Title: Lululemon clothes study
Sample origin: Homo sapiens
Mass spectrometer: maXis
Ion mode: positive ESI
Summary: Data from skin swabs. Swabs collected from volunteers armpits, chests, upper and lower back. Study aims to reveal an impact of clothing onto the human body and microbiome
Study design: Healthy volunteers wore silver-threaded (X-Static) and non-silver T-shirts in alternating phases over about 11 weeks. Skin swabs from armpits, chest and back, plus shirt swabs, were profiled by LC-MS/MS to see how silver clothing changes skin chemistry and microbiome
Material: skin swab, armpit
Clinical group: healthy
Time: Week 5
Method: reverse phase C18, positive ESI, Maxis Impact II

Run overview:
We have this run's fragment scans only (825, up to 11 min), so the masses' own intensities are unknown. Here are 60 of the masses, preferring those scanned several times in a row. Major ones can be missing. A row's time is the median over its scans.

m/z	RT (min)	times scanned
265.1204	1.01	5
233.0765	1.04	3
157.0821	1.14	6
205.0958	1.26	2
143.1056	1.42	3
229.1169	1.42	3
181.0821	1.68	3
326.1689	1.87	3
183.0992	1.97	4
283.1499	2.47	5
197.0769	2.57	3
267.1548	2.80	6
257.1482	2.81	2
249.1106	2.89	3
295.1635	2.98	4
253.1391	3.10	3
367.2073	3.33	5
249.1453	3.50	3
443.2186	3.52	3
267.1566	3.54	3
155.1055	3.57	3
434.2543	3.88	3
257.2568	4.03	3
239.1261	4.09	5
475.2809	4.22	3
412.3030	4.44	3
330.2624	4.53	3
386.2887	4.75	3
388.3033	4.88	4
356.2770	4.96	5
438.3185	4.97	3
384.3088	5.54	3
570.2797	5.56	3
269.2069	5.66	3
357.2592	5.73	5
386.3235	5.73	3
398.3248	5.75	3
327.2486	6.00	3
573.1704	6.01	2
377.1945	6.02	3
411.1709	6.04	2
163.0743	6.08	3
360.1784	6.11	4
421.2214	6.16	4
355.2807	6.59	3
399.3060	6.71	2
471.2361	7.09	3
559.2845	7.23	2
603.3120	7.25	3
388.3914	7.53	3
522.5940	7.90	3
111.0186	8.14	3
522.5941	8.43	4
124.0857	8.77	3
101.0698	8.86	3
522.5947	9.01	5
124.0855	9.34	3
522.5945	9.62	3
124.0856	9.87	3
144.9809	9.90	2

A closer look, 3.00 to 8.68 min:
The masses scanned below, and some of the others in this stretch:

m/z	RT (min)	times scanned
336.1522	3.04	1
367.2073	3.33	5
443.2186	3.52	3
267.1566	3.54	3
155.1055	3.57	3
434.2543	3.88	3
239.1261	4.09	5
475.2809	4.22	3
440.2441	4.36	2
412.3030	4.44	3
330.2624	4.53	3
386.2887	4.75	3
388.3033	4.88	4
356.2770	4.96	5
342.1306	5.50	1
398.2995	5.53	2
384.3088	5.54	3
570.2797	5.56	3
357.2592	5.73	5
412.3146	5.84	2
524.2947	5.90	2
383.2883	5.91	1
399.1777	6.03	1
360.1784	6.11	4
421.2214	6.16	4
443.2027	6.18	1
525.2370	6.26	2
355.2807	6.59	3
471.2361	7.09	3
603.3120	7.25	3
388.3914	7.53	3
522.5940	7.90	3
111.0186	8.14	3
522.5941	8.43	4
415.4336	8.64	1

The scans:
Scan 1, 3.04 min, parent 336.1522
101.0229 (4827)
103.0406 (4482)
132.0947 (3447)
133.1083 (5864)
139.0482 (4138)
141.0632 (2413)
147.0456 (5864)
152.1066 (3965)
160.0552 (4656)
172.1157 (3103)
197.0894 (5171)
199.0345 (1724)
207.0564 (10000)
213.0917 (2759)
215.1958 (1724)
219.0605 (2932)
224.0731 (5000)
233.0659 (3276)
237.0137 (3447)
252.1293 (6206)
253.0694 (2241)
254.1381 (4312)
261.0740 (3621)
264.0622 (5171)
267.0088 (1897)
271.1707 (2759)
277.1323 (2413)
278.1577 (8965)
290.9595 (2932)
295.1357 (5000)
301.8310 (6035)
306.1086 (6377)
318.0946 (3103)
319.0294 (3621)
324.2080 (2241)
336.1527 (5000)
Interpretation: Ranked ion formulas (unconfirmed): C17H20F2N3O2+, score 0.17.

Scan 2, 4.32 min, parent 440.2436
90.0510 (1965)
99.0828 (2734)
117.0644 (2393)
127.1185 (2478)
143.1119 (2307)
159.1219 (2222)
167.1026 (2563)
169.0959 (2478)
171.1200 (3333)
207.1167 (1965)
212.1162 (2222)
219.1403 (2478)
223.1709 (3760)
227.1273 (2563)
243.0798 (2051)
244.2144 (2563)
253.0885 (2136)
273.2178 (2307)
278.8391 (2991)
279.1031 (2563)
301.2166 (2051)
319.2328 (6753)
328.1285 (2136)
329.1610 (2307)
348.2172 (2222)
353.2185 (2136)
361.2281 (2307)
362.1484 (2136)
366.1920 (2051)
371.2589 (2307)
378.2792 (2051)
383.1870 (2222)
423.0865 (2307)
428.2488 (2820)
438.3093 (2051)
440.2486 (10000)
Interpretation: Best ion formula, uncertain: C23H38NO5S+. A better scan would help confirm this. Confidence 0.82.
Chance of each structure for C23H37NO5S [M+H]+: 14,15-LTE4 (LMFA03020033), CCCCCC(O)C(C=CC=CC=CCC=CCCCC(=O)O)SCC(N)C(=O)O (0.22); other (0.78)

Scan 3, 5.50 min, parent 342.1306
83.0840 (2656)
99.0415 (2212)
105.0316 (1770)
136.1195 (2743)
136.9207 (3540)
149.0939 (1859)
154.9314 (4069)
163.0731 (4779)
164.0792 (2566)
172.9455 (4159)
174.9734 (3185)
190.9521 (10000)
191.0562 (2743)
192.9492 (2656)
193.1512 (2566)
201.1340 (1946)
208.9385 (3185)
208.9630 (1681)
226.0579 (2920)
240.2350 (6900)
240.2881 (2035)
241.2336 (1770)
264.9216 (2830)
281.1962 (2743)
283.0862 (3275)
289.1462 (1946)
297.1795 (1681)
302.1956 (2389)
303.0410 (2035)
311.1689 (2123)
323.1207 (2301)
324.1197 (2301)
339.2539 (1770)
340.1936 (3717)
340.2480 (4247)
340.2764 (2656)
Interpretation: Losses from the precursor: H2O to 324.1197. Small ions: 83.0840 C6H11+.

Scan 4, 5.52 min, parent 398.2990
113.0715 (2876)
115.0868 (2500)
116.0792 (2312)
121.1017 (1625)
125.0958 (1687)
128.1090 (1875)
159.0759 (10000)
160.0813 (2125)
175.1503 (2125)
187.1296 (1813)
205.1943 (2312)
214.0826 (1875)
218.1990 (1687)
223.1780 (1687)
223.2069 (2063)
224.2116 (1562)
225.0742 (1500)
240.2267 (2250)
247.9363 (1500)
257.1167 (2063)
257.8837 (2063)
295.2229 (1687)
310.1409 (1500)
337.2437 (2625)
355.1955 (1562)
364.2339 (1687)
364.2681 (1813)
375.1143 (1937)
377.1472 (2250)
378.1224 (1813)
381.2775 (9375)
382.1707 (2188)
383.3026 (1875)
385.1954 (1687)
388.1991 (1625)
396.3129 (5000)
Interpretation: Assigned product ions: 381.2775 C21H37N2O4+, 205.1943 C15H25+, 175.1503 C13H19+, 159.0759 C6H11N2O3+, 115.0868 C5H11N2O+, 113.0715 C5H9N2O+. Best ion formula, uncertain: C21H40N3O4+.

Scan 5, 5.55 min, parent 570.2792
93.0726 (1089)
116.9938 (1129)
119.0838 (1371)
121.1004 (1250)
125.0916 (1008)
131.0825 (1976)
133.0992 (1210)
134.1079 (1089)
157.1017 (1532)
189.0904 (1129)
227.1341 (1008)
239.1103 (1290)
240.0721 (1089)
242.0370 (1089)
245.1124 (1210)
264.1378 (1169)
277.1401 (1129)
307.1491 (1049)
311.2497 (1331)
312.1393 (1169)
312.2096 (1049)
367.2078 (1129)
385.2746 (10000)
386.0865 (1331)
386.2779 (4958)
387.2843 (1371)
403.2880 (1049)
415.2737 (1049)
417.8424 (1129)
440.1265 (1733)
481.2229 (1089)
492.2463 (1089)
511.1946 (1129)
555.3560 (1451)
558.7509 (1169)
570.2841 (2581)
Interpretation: Tentatively the lipid LPS 22:6 (C28H44NO9P, [M+H]+). A better scan would help confirm this. Confidence 0.65.

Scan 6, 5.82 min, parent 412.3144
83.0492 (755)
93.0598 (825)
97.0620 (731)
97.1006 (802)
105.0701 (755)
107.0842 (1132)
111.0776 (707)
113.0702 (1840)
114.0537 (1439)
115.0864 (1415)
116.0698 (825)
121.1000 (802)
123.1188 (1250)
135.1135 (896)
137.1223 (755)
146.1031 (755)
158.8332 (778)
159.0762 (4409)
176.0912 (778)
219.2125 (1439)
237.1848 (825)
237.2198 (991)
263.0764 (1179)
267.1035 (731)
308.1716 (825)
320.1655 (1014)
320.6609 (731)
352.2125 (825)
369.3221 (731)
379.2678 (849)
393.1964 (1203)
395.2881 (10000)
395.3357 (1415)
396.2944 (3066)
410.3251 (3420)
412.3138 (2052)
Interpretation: Losses from the precursor: NH3 to 395.2881. Assigned product ions: 395.2881 C22H39N2O4+, 159.0762 C6H11N2O3+, 114.0537 C5H8NO2+, 113.0702 C5H9N2O+. Tentatively the lipid FA 16:1 amide of citrulline (C22H41N3O4, [M+H]+). Confidence 0.58.

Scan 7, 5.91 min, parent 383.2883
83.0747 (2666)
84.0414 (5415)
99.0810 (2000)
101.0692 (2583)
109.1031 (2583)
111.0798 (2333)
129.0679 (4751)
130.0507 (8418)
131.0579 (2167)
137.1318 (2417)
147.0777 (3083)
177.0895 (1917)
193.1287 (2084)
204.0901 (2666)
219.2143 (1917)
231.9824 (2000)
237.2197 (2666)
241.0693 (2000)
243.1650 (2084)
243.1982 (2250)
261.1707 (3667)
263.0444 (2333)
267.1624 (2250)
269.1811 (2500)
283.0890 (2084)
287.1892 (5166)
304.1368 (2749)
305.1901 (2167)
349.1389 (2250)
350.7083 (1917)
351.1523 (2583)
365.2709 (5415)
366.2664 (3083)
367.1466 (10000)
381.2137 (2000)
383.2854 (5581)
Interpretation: Small ions: 109.1031 C8H13+, 101.0692 C4H9N2O+.

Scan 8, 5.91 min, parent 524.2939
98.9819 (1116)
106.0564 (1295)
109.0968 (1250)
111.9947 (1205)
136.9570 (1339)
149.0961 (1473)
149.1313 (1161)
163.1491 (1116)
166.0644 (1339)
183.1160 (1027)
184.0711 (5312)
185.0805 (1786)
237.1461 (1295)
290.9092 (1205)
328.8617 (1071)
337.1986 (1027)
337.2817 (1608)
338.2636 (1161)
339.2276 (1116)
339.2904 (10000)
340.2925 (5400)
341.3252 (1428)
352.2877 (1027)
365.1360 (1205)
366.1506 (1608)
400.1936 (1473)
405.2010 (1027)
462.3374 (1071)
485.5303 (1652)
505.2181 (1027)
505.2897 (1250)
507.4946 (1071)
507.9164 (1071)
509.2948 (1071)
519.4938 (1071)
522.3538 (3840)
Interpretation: Tentatively the lipid LPS 18:1 (C24H46NO9P, [M+H]+). A better scan would help confirm this. Confidence 0.64.

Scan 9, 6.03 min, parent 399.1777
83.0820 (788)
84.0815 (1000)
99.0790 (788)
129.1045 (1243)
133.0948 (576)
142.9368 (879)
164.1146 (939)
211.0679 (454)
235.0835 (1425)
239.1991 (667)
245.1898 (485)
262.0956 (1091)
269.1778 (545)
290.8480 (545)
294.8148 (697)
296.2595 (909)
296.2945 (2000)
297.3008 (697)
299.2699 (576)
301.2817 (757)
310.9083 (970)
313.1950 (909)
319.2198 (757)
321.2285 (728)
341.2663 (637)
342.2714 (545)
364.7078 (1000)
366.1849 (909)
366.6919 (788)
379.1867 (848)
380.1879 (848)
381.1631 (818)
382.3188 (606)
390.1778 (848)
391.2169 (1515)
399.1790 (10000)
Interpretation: Losses from the precursor: SO3 to 319.2198. Small ions: 84.0815 C5H10N+. Often a marker: 84.0815 (lysine or pipecolate immonium); isomers are possible.

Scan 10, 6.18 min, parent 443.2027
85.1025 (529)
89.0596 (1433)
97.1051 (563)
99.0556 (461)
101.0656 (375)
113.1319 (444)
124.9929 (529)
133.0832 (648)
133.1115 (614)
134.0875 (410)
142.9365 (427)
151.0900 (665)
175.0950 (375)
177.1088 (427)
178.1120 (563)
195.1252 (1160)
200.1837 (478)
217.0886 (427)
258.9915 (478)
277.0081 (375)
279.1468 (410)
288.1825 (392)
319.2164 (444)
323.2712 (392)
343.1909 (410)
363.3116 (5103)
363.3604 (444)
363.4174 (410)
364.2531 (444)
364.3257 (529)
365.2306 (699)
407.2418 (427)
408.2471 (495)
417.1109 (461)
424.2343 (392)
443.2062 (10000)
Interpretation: Small ions: 113.1319 C8H17+, 89.0596 C4H9O2+, 85.1025 C6H13+. Often a marker: 89.0596 (polyethylene glycol unit); isomers are possible.

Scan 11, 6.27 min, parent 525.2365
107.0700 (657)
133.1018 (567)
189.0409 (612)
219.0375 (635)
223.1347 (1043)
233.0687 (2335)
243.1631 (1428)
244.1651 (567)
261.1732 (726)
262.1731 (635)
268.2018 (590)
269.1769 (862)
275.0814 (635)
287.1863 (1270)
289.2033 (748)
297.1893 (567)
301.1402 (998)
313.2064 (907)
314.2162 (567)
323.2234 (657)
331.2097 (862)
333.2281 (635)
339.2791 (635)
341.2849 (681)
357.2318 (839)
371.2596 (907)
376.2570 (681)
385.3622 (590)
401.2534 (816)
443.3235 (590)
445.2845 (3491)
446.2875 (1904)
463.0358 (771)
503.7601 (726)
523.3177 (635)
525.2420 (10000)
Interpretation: Losses from the precursor: SO3 to 445.2845. Small ions: 107.0700 C4H11O3+.

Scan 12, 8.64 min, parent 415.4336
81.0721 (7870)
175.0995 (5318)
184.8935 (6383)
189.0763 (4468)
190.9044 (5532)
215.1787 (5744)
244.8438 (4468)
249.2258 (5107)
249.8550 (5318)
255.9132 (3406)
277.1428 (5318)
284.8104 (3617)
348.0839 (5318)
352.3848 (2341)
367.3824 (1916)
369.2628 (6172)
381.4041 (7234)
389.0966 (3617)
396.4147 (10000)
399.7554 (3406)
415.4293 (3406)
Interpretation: Best ion formula, uncertain: C26H56NO2+. What was isolated is the M+1 isotope of that ion.

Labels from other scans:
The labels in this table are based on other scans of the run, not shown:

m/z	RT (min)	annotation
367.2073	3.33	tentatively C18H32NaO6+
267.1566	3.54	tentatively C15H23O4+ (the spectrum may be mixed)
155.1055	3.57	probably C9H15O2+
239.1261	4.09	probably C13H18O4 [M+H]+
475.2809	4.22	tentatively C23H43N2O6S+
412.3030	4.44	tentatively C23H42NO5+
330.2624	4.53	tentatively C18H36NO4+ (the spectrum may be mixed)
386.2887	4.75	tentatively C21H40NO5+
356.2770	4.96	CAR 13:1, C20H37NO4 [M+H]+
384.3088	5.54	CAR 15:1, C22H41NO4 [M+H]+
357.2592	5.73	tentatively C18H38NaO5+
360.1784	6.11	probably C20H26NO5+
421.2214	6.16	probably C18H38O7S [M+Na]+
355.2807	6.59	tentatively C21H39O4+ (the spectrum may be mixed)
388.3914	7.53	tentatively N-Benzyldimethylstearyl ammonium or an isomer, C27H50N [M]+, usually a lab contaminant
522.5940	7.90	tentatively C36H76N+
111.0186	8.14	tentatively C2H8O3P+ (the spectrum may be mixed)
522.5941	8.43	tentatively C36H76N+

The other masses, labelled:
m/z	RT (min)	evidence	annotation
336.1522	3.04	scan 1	not assigned
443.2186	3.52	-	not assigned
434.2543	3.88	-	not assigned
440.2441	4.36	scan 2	tentatively C23H38NO5S+
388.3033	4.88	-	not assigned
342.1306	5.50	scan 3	not assigned
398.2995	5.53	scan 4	tentatively C21H40N3O4+
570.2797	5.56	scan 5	tentatively LPS 22:6, C28H44NO9P [M+H]+
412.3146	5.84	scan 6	tentatively FA 16:1 amide of citrulline, C22H41N3O4 [M+H]+
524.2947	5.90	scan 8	tentatively LPS 18:1, C24H46NO9P [M+H]+
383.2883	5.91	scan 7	not assigned
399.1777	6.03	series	likely an ethoxylated polymer, one of a series 44.026 Da apart in neutral mass
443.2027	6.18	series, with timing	probably [M+2Na-H]+ of the molecule that gives 421.2214 (C18H38O7S)
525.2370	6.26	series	likely an ethoxylated polymer, one of a series 44.026 Da apart in neutral mass
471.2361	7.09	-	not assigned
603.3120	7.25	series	likely an ethoxylated polymer, one of a series 44.026 Da apart in neutral mass
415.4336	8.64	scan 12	perhaps an isotope peak of C26H56NO2+

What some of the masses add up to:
- At 6.16 min, 2 masses probably come from one molecule, C18H38O7S: 421.2214 [M+Na]+ and 443.2027 [M+2Na-H]+.